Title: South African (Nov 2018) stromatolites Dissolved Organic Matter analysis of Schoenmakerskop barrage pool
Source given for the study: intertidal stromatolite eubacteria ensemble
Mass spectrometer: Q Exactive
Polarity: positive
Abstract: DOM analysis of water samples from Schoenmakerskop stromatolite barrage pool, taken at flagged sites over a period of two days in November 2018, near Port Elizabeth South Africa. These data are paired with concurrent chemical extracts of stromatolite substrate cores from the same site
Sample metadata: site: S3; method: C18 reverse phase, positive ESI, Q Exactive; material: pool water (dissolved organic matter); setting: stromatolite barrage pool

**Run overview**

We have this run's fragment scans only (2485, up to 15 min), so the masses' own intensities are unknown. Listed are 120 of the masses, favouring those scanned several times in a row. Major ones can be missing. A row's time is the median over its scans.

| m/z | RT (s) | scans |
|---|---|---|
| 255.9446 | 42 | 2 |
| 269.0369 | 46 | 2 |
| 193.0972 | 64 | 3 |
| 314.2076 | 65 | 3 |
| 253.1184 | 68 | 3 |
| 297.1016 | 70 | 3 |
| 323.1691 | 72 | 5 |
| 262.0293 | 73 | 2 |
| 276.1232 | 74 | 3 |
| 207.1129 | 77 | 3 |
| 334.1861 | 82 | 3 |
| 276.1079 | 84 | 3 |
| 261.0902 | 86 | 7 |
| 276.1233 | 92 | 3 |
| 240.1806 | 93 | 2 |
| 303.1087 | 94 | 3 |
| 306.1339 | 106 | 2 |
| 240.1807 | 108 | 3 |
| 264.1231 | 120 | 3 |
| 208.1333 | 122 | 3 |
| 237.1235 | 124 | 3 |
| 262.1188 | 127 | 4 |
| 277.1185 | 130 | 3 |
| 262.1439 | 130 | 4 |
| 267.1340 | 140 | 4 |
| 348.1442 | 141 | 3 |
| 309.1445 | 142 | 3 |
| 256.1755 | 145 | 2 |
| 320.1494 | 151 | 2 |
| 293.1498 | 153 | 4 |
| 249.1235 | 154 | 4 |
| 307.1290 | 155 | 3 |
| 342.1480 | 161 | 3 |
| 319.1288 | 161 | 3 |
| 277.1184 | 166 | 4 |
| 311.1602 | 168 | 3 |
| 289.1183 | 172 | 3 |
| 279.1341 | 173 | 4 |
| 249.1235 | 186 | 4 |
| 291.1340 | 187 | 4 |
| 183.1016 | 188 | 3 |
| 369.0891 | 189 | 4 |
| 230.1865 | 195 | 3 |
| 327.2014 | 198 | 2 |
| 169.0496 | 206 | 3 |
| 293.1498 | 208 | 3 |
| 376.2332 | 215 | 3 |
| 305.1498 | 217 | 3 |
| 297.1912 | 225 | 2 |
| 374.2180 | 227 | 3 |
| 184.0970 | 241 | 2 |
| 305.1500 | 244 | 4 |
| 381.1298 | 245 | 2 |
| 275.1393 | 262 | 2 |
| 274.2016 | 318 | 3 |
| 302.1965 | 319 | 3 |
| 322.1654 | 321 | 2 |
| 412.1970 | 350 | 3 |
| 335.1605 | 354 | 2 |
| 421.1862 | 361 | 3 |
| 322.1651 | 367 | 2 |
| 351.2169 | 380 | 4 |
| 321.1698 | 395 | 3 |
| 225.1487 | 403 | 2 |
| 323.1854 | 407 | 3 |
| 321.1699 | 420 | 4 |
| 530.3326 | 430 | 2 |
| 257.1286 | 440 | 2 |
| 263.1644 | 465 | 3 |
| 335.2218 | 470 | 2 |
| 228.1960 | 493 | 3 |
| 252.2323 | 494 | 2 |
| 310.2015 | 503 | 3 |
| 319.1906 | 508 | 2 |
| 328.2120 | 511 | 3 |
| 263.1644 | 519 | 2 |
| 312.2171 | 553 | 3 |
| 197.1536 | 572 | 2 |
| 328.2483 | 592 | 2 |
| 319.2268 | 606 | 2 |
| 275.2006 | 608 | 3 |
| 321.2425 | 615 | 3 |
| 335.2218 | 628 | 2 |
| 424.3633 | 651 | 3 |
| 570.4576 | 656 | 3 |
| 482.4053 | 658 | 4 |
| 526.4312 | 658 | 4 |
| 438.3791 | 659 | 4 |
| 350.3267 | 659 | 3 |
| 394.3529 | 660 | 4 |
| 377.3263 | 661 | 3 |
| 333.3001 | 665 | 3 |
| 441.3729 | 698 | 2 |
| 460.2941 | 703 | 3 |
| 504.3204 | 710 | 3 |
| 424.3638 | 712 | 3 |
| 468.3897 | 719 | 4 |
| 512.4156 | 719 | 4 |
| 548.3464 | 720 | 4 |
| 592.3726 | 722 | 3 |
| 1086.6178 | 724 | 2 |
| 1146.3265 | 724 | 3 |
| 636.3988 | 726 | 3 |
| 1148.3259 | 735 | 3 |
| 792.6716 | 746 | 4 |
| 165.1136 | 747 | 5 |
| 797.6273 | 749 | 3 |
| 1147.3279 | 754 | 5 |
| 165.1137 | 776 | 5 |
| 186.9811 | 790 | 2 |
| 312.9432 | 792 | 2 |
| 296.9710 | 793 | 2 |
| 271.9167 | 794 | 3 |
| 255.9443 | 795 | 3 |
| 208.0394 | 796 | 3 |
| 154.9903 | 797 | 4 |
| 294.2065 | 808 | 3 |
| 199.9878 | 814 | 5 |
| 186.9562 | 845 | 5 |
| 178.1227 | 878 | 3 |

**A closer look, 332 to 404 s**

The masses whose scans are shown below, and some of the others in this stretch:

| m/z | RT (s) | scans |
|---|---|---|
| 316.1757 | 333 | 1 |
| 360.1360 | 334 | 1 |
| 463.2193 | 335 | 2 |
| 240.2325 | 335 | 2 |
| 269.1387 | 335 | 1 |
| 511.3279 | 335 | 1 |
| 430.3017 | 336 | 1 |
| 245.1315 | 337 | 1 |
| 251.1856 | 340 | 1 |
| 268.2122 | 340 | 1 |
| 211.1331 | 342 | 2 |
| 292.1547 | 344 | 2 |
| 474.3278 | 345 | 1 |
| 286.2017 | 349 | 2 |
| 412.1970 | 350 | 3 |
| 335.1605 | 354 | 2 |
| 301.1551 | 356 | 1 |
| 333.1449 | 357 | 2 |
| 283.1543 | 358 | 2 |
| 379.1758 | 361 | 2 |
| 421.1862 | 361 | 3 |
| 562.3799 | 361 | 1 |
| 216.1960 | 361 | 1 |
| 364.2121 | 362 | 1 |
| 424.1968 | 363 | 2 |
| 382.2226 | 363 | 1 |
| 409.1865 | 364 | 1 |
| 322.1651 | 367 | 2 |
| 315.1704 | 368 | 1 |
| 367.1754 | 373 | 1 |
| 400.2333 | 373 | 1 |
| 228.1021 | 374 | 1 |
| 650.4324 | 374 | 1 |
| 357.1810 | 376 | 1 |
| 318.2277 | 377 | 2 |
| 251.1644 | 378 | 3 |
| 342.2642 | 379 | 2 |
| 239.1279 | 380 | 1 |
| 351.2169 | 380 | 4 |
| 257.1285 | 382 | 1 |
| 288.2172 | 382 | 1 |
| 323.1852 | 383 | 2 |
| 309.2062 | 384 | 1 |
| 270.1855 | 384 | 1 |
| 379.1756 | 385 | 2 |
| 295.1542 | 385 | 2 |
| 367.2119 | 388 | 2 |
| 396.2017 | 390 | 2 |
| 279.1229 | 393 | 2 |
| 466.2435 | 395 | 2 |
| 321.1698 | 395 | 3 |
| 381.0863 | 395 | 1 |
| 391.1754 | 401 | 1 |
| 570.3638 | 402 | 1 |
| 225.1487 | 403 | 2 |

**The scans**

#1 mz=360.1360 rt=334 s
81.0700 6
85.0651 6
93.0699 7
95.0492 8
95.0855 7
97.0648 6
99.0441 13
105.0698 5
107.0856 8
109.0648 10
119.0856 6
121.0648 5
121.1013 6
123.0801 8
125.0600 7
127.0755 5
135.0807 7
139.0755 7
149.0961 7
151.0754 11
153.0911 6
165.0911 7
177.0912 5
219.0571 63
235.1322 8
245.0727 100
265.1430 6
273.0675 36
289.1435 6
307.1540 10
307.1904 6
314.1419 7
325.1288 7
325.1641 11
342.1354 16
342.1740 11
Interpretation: Candidate ion formulas, none certain: C19H23NO4P+, score 0.54. If right, neutral C19H22NO4P, [M+H]+. Assuming C19H23NO4P+: assigned ions: 273.0675 C15H14O3P+, 149.0961 C10H13O+, 135.0807 C9H11O+, 121.0648 C8H9O+, 119.0856 C9H11+, 109.0648 C7H9O+, 107.0856 C8H11+, 105.0698 C8H9+, 97.0648 C6H9O+, 95.0855 C7H11+, 95.0492 C6H7O+, 93.0699 C7H9+, 85.0651 C5H9O+, 81.0700 C6H9+. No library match.

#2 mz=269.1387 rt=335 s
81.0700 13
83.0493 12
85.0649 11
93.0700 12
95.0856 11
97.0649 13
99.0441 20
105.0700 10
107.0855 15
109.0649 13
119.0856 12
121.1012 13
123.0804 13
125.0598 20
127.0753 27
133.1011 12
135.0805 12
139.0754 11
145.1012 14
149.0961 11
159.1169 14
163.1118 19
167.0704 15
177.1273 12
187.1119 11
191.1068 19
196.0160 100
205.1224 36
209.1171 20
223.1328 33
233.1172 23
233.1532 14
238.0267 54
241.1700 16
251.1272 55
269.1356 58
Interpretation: Ion formula C14H21O5+; adduct and structure open.
Peaks:
- 81.0700: C6H9+
- 83.0493: C5H7O+
- 85.0649: C5H9O+
- 93.0700: C7H9+
- 95.0856: C7H11+
- 97.0649: C6H9O+
- 99.0441: C5H7O2+
- 105.0700: C8H9+
- 107.0855: C8H11+
- 109.0649: C7H9O+
- 119.0856: C9H11+
- 125.0598: C7H9O2+
- 127.0753: C7H11O2+
- 135.0805: C9H11O+
- 139.0754: C8H11O2+
- 145.1012: C11H13+
- 149.0961: C10H13O+
- 159.1169: C12H15+
- 163.1118: C11H15O+
- 167.0704: C9H11O3+
- 177.1273: C12H17O+ (C2H4O4 lost)
- 187.1119: C13H15O+
- 191.1068: C12H15O2+ (C2H6O3 lost)
- 205.1224: C13H17O2+ (CH2O2 + H2O lost)
- 209.1171: C12H17O3+ (C2H4O2 lost)
- 223.1328: C13H19O3+ (CH2O2 lost)
- 233.1172: C14H17O3+ (2 H2O lost)
- 251.1272: C14H19O4+ (H2O lost)
- 269.1356: C14H21O5+ (precursor)

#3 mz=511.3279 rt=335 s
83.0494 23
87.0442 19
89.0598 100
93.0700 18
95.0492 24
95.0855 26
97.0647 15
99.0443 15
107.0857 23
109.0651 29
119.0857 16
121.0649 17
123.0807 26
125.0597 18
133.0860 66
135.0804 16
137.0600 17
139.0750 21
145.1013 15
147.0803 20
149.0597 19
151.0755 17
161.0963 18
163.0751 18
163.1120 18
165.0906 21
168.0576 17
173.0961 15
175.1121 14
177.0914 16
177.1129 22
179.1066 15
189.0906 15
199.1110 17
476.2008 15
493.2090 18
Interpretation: Small ions: 163.1120 C11H15O+, 151.0755 C9H11O2+, 145.1013 C11H13+, 137.0600 C8H9O2+, 135.0804 C9H11O+, 125.0597 C7H9O2+, 121.0649 C8H9O+, 119.0857 C9H11+, 109.0651 C7H9O+, 107.0857 C8H11+, 99.0443 C5H7O2+, 97.0647 C6H9O+, 95.0855 C7H11+, 95.0492 C6H7O+, 93.0700 C7H9+, 89.0598 C4H9O2+, 87.0442 C4H7O2+, 83.0494 C5H7O+. Candidate ion formulas, none certain: C28H47O8+, score 0.20. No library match.

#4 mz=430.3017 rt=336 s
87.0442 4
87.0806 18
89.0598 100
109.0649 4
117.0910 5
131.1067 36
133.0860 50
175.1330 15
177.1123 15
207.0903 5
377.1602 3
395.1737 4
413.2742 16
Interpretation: [M+NH4]+ of C19H40O9; best candidate, uncertain: CCCOCCOCCOCCOCCOCCOCCOCCOCCO. Class: Organooxygen compounds.
Peaks:
- 87.0442: C4H7O2+
- 87.0806: C5H11O+
- 89.0598: C4H9O2+
- 117.0910: C6H13O2+
- 131.1067: C7H15O2+
- 175.1330: C9H19O3+
- 177.1123: C8H17O4+
- 413.2742: C19H41O9+ (NH3 lost)
Chance of each structure for C19H40O9 [M+NH4]+:
- CCCOCCOCCOCCOCCOCCOCCOCCOCCO, p=0.53
- CC(C)OCCOCCOCCOCCOCCOCCOCCOCCO, p=0.07
- not listed, p=0.40

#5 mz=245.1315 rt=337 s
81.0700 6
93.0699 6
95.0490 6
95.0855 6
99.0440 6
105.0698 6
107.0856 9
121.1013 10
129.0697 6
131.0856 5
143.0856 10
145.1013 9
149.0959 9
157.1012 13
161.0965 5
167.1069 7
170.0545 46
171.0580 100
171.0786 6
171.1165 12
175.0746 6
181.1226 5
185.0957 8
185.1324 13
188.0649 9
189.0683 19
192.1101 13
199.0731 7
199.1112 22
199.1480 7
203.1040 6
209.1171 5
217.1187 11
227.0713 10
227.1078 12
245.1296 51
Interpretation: Precursor loses C4H8 to 189.0683. Small ions: 171.1165 C13H15+, 167.1069 C10H15O2+, 157.1012 C12H13+, 145.1013 C11H13+, 143.0856 C11H11+, 131.0856 C10H11+, 129.0697 C10H9+, 107.0856 C8H11+, 105.0698 C8H9+, 99.0440 C5H7O2+, 95.0855 C7H11+, 95.0490 C6H7O+, 93.0699 C7H9+, 81.0700 C6H9+. No confident formula. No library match.

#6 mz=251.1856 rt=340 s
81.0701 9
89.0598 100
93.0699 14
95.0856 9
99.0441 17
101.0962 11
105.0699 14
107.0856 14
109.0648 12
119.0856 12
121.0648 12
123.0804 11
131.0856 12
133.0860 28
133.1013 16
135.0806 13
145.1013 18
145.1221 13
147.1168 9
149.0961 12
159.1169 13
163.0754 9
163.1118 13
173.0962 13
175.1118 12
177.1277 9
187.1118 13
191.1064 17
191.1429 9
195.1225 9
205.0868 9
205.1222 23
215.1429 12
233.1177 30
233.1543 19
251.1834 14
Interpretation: [M+H]+ of C12H26O5; a weak lead is Tetraethyleneglycol monobutyl ether, CCCCOCCOCCOCCOCCO or something close to it. Class: Organooxygen compounds.
Peaks:
- 81.0701: C6H9+
- 89.0598: C4H9O2+
- 93.0699: C7H9+
- 95.0856: C7H11+
- 99.0441: C5H7O2+
- 101.0962: C6H13O+
- 105.0699: C8H9+
- 107.0856: C8H11+
- 109.0648: C7H9O+
- 119.0856: C9H11+
- 121.0648: C8H9O+
- 131.0856: C10H11+
- 135.0806: C9H11O+
- 145.1221: C8H17O2+
- 147.1168: C11H15+
- 149.0961: C10H13O+
- 163.1118: C11H15O+
- 195.1225: C8H19O5+ (C4H8 lost)
- 251.1834: C12H27O5+ (precursor)
Chance of each structure for C12H26O5 [M+H]+:
- Tetraethyleneglycol monobutyl ether, CCCCOCCOCCOCCOCCO, p=0.40
- not listed, p=0.60

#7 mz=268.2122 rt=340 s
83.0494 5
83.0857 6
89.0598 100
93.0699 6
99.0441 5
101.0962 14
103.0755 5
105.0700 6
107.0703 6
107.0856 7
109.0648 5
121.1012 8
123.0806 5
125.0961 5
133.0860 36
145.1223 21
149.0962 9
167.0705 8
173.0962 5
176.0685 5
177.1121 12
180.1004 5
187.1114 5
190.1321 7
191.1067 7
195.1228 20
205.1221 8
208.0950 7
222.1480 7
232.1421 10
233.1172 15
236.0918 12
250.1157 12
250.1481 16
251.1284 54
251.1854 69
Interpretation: Appears at about the same time as scan 6, and together they fit one molecule, C12H26O5, as [M+H]+ there and [M+NH4]+ here. [M+NH4]+ of C12H26O5; best candidate, uncertain: Tetraethyleneglycol monobutyl ether, CCCCOCCOCCOCCOCCO. Class: Organooxygen compounds.
Peaks:
- 83.0494: C5H7O+
- 83.0857: C6H11+
- 89.0598: C4H9O2+
- 93.0699: C7H9+
- 99.0441: C5H7O2+
- 101.0962: C6H13O+
- 103.0755: C5H11O2+
- 105.0700: C8H9+
- 107.0703: C4H11O3+
- 107.0856: C8H11+
- 109.0648: C7H9O+
- 125.0961: C8H13O+
- 145.1223: C8H17O2+
- 195.1228: C8H19O5+ (C4H11N lost)
- 251.1854: C12H27O5+ (NH3 lost)
Chance of each structure for C12H26O5 [M+NH4]+:
- Tetraethyleneglycol monobutyl ether, CCCCOCCOCCOCCOCCO, p=0.67
- not listed, p=0.33

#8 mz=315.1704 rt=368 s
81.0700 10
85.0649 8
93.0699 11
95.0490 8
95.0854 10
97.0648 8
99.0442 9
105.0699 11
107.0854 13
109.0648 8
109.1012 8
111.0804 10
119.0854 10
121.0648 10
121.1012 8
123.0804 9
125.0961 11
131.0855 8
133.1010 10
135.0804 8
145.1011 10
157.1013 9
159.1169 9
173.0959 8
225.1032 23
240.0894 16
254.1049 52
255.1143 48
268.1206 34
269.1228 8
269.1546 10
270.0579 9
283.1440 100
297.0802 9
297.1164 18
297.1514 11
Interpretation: Precursor loses CH4O to 283.1440. Small ions: 159.1169 C12H15+, 157.1013 C12H13+, 145.1011 C11H13+, 135.0804 C9H11O+, 131.0855 C10H11+, 125.0961 C8H13O+, 121.0648 C8H9O+, 119.0854 C9H11+, 111.0804 C7H11O+, 109.1012 C8H13+, 109.0648 C7H9O+, 107.0854 C8H11+, 105.0699 C8H9+, 99.0442 C5H7O2+, 97.0648 C6H9O+, 95.0854 C7H11+, 95.0490 C6H7O+, 93.0699 C7H9+, 85.0649 C5H9O+, 81.0700 C6H9+. No confident formula. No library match.

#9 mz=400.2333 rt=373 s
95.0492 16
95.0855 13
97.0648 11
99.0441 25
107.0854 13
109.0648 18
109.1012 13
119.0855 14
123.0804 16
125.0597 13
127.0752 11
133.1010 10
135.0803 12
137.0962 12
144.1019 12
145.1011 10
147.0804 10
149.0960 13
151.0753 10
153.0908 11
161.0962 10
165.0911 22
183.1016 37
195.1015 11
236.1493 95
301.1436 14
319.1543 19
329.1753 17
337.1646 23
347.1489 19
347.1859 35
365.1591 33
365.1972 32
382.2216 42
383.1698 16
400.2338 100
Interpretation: Tentative composition C20H34NO7+.
Peaks:
- 95.0492: C6H7O+
- 95.0855: C7H11+
- 97.0648: C6H9O+
- 99.0441: C5H7O2+
- 107.0854: C8H11+
- 109.0648: C7H9O+
- 109.1012: C8H13+
- 119.0855: C9H11+
- 125.0597: C7H9O2+
- 127.0752: C7H11O2+
- 135.0803: C9H11O+
- 137.0962: C9H13O+
- 144.1019: C7H14NO2+
- 145.1011: C11H13+
- 147.0804: C10H11O+
- 149.0960: C10H13O+
- 151.0753: C9H11O2+
- 153.0908: C9H13O2+
- 161.0962: C11H13O+
- 165.0911: C10H13O2+
- 183.1016: C10H15O3+
- 195.1015: C11H15O3+
- 236.1493: C10H22NO5+
- 301.1436: C18H21O4+
- 319.1543: C18H23O5+
- 329.1753: C20H25O4+
- 337.1646: C18H25O6+
- 347.1859: C20H27O5+ (2 H2O + NH3 lost)
- 382.2216: C20H32NO6+ (H2O lost)
- 400.2338: C20H34NO7+ (precursor)

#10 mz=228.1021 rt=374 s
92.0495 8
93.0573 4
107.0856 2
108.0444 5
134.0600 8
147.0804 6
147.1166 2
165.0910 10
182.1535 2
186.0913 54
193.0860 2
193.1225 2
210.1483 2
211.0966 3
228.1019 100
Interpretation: Ion formula C14H14NO2+; adduct and structure open.
Peaks:
- 92.0495: C6H6N+
- 108.0444: C6H6NO+
- 134.0600: C8H8NO+ (C6H6O lost)
- 147.0804: C10H11O+ (C4H3NO lost)
- 186.0913: C12H12NO+ (C2H2O lost)
- 228.1019: C14H14NO2+ (precursor)

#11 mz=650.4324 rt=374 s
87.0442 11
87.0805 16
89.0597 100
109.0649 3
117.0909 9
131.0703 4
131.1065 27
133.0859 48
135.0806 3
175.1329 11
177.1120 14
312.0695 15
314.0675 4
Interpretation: Ion C29H64NO14+, likely [M+NH4]+ of C29H60O14; structure open.
Peaks:
- 87.0442: C4H7O2+
- 87.0805: C5H11O+
- 89.0597: C4H9O2+
- 117.0909: C6H13O2+
- 131.1065: C7H15O2+
- 175.1329: C9H19O3+
- 177.1120: C8H17O4+
Chance of each structure for C29H60O14 [M+NH4]+:
- CCCOCCOCCOCCOCCOCCOCCOCCOCCOCCOCCOCCOCCOCCO (in silico), p=0.09
- CC(C)OCCOCCOCCOCCOCCOCCOCCOCCOCCOCCOCCOCCOCCO (in silico), p=0.06
- not listed, p=0.85

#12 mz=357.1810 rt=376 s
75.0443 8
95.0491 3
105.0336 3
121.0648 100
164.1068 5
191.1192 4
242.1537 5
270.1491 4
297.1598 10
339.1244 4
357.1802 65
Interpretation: Ion C20H25N2O4+, likely [M+H]+ of C20H24N2O4; structure open.
Peaks:
- 75.0443: C3H7O2+
- 121.0648: C8H9O+
- 164.1068: C10H14NO+
- 242.1537: C16H20NO+
- 270.1491: C17H20NO2+ (C3H5NO2 lost)
- 297.1598: C18H21N2O2+ (C2H4O2 lost)
- 357.1802: C20H25N2O4+ (precursor)

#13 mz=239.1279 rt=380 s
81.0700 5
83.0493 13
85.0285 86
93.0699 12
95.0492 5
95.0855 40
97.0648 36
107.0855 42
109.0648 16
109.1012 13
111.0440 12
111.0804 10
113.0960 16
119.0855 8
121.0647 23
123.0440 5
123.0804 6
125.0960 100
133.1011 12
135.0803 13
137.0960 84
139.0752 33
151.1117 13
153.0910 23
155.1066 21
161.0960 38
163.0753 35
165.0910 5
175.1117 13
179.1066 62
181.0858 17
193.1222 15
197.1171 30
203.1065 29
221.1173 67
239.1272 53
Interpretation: Ion C13H19O4+, likely [M+H]+ of C13H18O4; structure open.
Peaks:
- 81.0700: C6H9+
- 83.0493: C5H7O+
- 85.0285: C4H5O2+
- 93.0699: C7H9+
- 95.0492: C6H7O+
- 95.0855: C7H11+
- 97.0648: C6H9O+
- 107.0855: C8H11+
- 109.0648: C7H9O+
- 109.1012: C8H13+
- 111.0440: C6H7O2+
- 111.0804: C7H11O+
- 113.0960: C7H13O+
- 119.0855: C9H11+
- 121.0647: C8H9O+
- 123.0440: C7H7O2+
- 125.0960: C8H13O+
- 135.0803: C9H11O+
- 137.0960: C9H13O+
- 139.0752: C8H11O2+
- 151.1117: C10H15O+ (C3H4O3 lost)
- 153.0910: C9H13O2+ (C4H6O2 lost)
- 155.1066: C9H15O2+ (C4H4O2 lost)
- 161.0960: C11H13O+ (C2H6O3 lost)
- 163.0753: C10H11O2+ (C3H8O2 lost)
- 165.0910: C10H13O2+ (C3H6O2 lost)
- 175.1117: C12H15O+ (CH2O2 + H2O lost)
- 179.1066: C11H15O2+ (C2H4O2 lost)
- 181.0858: C10H13O3+ (C3H6O lost)
- 193.1222: C12H17O2+ (CH2O2 lost)
- 197.1171: C11H17O3+ (C2H2O lost)
- 203.1065: C13H15O2+ (2 H2O lost)
- 221.1173: C13H17O3+ (H2O lost)
- 239.1272: C13H19O4+ (precursor)

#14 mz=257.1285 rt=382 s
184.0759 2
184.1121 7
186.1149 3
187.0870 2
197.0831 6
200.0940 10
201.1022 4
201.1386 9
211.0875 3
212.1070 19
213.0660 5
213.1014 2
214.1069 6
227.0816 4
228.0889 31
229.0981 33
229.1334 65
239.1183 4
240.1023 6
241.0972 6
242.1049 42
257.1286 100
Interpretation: Ion formula C15H17N2O2+; adduct and structure open.
Peaks:
- 184.1121: C13H14N+ (C2H3NO2 lost)
- 200.0940: C12H12N2O+•
- 201.1022: C12H13N2O+ (C3H4O lost)
- 201.1386: C13H17N2+ (C2O2 lost)
- 211.0875: C13H11N2O+ (C2H6O lost)
- 212.1070: C14H14NO+ (CH3NO lost)
- 213.0660: C12H9N2O2+ (C3H8 lost)
- 227.0816: C13H11N2O2+ (C2H6 lost)
- 228.0889: C13H12N2O2+•
- 229.0981: C13H13N2O2+ (C2H4 lost)
- 229.1334: C14H17N2O+ (CO lost)
- 239.1183: C15H15N2O+ (H2O lost)
- 240.1023: C15H14NO2+ (NH3 lost)
- 241.0972: C14H13N2O2+ (CH4 lost)
- 242.1049: C14H14N2O2+•
- 257.1286: C15H17N2O2+ (precursor)

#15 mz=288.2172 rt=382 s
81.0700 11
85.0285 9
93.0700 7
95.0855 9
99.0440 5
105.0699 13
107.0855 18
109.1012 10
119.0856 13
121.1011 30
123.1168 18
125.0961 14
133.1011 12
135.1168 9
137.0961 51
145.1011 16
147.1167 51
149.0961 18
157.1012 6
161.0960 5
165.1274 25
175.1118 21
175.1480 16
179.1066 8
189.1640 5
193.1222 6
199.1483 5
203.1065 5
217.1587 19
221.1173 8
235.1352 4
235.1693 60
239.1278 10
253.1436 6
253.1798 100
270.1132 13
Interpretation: Ion C15H30NO4+, likely [M+NH4]+ of C15H26O4; structure open.
Peaks:
- 81.0700: C6H9+
- 85.0285: C4H5O2+
- 93.0700: C7H9+
- 95.0855: C7H11+
- 99.0440: C5H7O2+
- 105.0699: C8H9+
- 107.0855: C8H11+
- 109.1012: C8H13+
- 119.0856: C9H11+
- 123.1168: C9H15+
- 125.0961: C8H13O+
- 135.1168: C10H15+
- 137.0961: C9H13O+
- 145.1011: C11H13+
- 147.1167: C11H15+
- 149.0961: C10H13O+
- 157.1012: C12H13+
- 175.1118: C12H15O+
- 175.1480: C13H19+
- 189.1640: C14H21+
- 193.1222: C12H17O2+
- 199.1483: C15H19+
- 217.1587: C15H21O+
- 235.1693: C15H23O2+ (2 H2O + NH3 lost)
- 253.1798: C15H25O3+ (H2O + NH3 lost)

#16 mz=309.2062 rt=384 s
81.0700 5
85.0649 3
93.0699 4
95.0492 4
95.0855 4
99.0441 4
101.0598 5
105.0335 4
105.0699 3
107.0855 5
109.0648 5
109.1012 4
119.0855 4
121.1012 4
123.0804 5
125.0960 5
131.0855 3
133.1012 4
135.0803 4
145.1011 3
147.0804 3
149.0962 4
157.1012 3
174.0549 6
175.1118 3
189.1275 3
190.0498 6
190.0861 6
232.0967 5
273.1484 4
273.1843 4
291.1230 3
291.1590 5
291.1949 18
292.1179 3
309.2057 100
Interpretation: Ion formula C18H29O4+; adduct and structure open.
Peaks:
- 81.0700: C6H9+
- 85.0649: C5H9O+
- 93.0699: C7H9+
- 95.0492: C6H7O+
- 95.0855: C7H11+
- 99.0441: C5H7O2+
- 101.0598: C5H9O2+
- 105.0335: C7H5O+
- 105.0699: C8H9+
- 107.0855: C8H11+
- 109.0648: C7H9O+
- 109.1012: C8H13+
- 119.0855: C9H11+
- 125.0960: C8H13O+
- 131.0855: C10H11+
- 135.0803: C9H11O+
- 145.1011: C11H13+
- 147.0804: C10H11O+
- 149.0962: C10H13O+
- 157.1012: C12H13+
- 175.1118: C12H15O+
- 189.1275: C13H17O+
- 273.1843: C18H25O2+ (2 H2O lost)
- 291.1949: C18H27O3+ (H2O lost)
- 309.2057: C18H29O4+ (precursor)

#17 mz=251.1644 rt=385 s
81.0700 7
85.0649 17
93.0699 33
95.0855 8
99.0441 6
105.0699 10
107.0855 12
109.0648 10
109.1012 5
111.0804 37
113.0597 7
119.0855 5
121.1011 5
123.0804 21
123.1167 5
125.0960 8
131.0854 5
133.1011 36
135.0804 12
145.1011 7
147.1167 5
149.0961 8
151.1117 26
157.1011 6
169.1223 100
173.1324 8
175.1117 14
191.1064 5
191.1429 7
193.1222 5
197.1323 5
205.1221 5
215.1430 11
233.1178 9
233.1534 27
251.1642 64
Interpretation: Ion formula C15H23O3+; adduct and structure open.
Peaks:
- 81.0700: C6H9+
- 85.0649: C5H9O+
- 93.0699: C7H9+
- 95.0855: C7H11+
- 99.0441: C5H7O2+
- 105.0699: C8H9+
- 107.0855: C8H11+
- 109.0648: C7H9O+
- 109.1012: C8H13+
- 111.0804: C7H11O+
- 113.0597: C6H9O2+
- 119.0855: C9H11+
- 123.1167: C9H15+
- 125.0960: C8H13O+
- 131.0854: C10H11+
- 135.0804: C9H11O+
- 145.1011: C11H13+
- 147.1167: C11H15+
- 149.0961: C10H13O+
- 151.1117: C10H15O+
- 157.1011: C12H13+
- 169.1223: C10H17O2+ (C5H6O lost)
- 173.1324: C13H17+ (C2H6O3 lost)
- 175.1117: C12H15O+ (C3H8O2 lost)
- 191.1064: C12H15O2+ (C3H8O lost)
- 191.1429: C13H19O+ (C2H4O2 lost)
- 193.1222: C12H17O2+ (C3H6O lost)
- 197.1323: C15H17+ (3 H2O lost)
- 205.1221: C13H17O2+ (C2H6O lost)
- 215.1430: C15H19O+ (2 H2O lost)
- 233.1534: C15H21O2+ (H2O lost)
- 251.1642: C15H23O3+ (precursor)

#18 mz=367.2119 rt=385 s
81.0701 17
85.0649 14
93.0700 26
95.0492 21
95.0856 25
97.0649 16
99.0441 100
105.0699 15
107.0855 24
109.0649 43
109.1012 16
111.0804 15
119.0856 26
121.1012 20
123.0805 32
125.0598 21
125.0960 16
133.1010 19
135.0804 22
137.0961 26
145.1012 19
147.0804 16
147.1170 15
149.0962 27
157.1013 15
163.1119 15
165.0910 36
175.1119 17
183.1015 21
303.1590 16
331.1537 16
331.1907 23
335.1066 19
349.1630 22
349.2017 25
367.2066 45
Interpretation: Ion formula C20H31O6+; adduct and structure open.
Peaks:
- 81.0701: C6H9+
- 85.0649: C5H9O+
- 93.0700: C7H9+
- 95.0492: C6H7O+
- 95.0856: C7H11+
- 97.0649: C6H9O+
- 99.0441: C5H7O2+
- 105.0699: C8H9+
- 107.0855: C8H11+
- 109.0649: C7H9O+
- 109.1012: C8H13+
- 111.0804: C7H11O+
- 119.0856: C9H11+
- 125.0598: C7H9O2+
- 125.0960: C8H13O+
- 135.0804: C9H11O+
- 137.0961: C9H13O+
- 145.1012: C11H13+
- 147.0804: C10H11O+
- 147.1170: C11H15+
- 149.0962: C10H13O+
- 157.1013: C12H13+
- 163.1119: C11H15O+
- 165.0910: C10H13O2+
- 175.1119: C12H15O+
- 183.1015: C10H15O3+
- 303.1590: C18H23O4+
- 331.1907: C20H27O4+ (2 H2O lost)
- 349.2017: C20H29O5+ (H2O lost)

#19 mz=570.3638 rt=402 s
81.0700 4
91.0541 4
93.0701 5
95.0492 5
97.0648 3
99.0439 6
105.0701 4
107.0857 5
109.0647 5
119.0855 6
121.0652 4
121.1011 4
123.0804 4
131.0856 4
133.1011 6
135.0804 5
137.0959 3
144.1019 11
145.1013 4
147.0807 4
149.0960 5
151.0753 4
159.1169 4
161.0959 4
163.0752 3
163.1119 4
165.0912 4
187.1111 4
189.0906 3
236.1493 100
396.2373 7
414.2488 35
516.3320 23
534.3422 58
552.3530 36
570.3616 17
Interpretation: Ion C30H52NO9+, likely [M+H]+ of C30H51NO9; structure open.
Peaks:
- 91.0541: C7H7+
- 93.0701: C7H9+
- 95.0492: C6H7O+
- 99.0439: C5H7O2+
- 107.0857: C8H11+
- 109.0647: C7H9O+
- 119.0855: C9H11+
- 121.0652: C8H9O+
- 135.0804: C9H11O+
- 144.1019: C7H14NO2+
- 145.1013: C11H13+
- 147.0807: C10H11O+
- 149.0960: C10H13O+
- 165.0912: C10H13O2+
- 236.1493: C10H22NO5+
- 396.2373: C21H34NO6+
- 414.2488: C21H36NO7+
- 516.3320: C30H46NO6+ (3 H2O lost)
- 534.3422: C30H48NO7+ (2 H2O lost)
- 552.3530: C30H50NO8+ (H2O lost)
- 570.3616: C30H52NO9+ (precursor)

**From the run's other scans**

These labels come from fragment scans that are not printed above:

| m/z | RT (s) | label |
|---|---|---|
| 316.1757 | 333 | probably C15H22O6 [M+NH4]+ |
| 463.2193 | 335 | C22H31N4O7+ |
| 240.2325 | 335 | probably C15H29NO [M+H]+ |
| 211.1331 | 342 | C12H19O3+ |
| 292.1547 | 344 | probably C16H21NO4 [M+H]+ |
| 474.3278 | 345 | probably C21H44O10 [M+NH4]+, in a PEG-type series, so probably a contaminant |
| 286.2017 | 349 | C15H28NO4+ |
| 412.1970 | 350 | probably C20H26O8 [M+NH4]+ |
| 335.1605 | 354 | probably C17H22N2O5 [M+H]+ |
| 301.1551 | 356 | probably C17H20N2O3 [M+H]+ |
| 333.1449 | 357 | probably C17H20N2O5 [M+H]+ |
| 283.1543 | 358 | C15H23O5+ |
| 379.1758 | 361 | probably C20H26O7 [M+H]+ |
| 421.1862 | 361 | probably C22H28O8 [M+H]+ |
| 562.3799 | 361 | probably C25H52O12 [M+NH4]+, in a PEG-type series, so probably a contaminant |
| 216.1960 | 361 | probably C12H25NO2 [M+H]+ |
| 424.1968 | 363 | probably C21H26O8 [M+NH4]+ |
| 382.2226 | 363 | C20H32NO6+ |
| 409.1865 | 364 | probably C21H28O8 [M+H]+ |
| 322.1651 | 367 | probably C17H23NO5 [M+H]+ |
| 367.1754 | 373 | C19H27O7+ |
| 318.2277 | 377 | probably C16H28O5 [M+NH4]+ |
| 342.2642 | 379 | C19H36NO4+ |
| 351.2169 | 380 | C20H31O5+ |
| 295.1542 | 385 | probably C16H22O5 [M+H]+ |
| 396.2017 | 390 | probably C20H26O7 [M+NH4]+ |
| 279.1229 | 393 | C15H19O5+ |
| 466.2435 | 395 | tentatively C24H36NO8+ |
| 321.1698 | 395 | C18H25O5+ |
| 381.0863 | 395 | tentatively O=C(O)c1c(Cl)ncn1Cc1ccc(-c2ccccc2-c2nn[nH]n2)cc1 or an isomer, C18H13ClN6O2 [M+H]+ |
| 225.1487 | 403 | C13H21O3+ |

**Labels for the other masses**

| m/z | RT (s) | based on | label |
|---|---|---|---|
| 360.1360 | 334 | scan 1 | no label |
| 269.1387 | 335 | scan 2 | C14H21O5+ |
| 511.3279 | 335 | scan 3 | no label |
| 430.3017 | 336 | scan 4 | tentatively CCCOCCOCCOCCOCCOCCOCCOCCOCCO, C19H40O9 [M+NH4]+, usually a lab contaminant |
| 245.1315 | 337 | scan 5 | no label |
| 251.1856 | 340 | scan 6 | tentatively Tetraethyleneglycol monobutyl ether or an isomer, C12H26O5 [M+H]+, usually a lab contaminant |
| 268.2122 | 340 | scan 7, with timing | probably [M+NH4]+ of the molecule that gives 251.1856 (tentatively Tetraethyleneglycol monobutyl ether or an isomer), usually a lab contaminant |
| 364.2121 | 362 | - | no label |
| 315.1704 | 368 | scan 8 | no label |
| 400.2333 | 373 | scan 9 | tentatively C20H34NO7+ |
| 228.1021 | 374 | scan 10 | C14H14NO2+ |
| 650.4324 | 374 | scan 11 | probably C29H60O14 [M+NH4]+, in a PEG-type series, so probably a contaminant |
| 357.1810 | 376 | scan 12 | probably C20H24N2O4 [M+H]+ |
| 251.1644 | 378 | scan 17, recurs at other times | C15H23O3+ (perhaps background, or a peak's tail) |
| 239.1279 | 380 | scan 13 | probably C13H18O4 [M+H]+ |
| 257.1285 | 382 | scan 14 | C15H17N2O2+ |
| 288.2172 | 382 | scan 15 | probably C15H26O4 [M+NH4]+ |
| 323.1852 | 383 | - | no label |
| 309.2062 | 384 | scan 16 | C18H29O4+ |
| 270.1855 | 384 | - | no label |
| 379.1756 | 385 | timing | probably [M+H]+ of the molecule that gives 396.2017 (C20H26O7) |
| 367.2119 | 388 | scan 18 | C20H31O6+ |
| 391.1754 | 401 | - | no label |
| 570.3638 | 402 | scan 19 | probably C30H51NO9 [M+H]+ |

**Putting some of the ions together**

- At 340 s, 2 masses probably come from one molecule, tentatively Tetraethyleneglycol monobutyl ether or an isomer (C12H26O5), usually a lab contaminant: 251.1856 [M+H]+ and 268.2122 [M+NH4]+.
- At 390 s, 2 masses probably come from one molecule, C20H26O7: 396.2017 [M+NH4]+ and 379.1756 [M+H]+.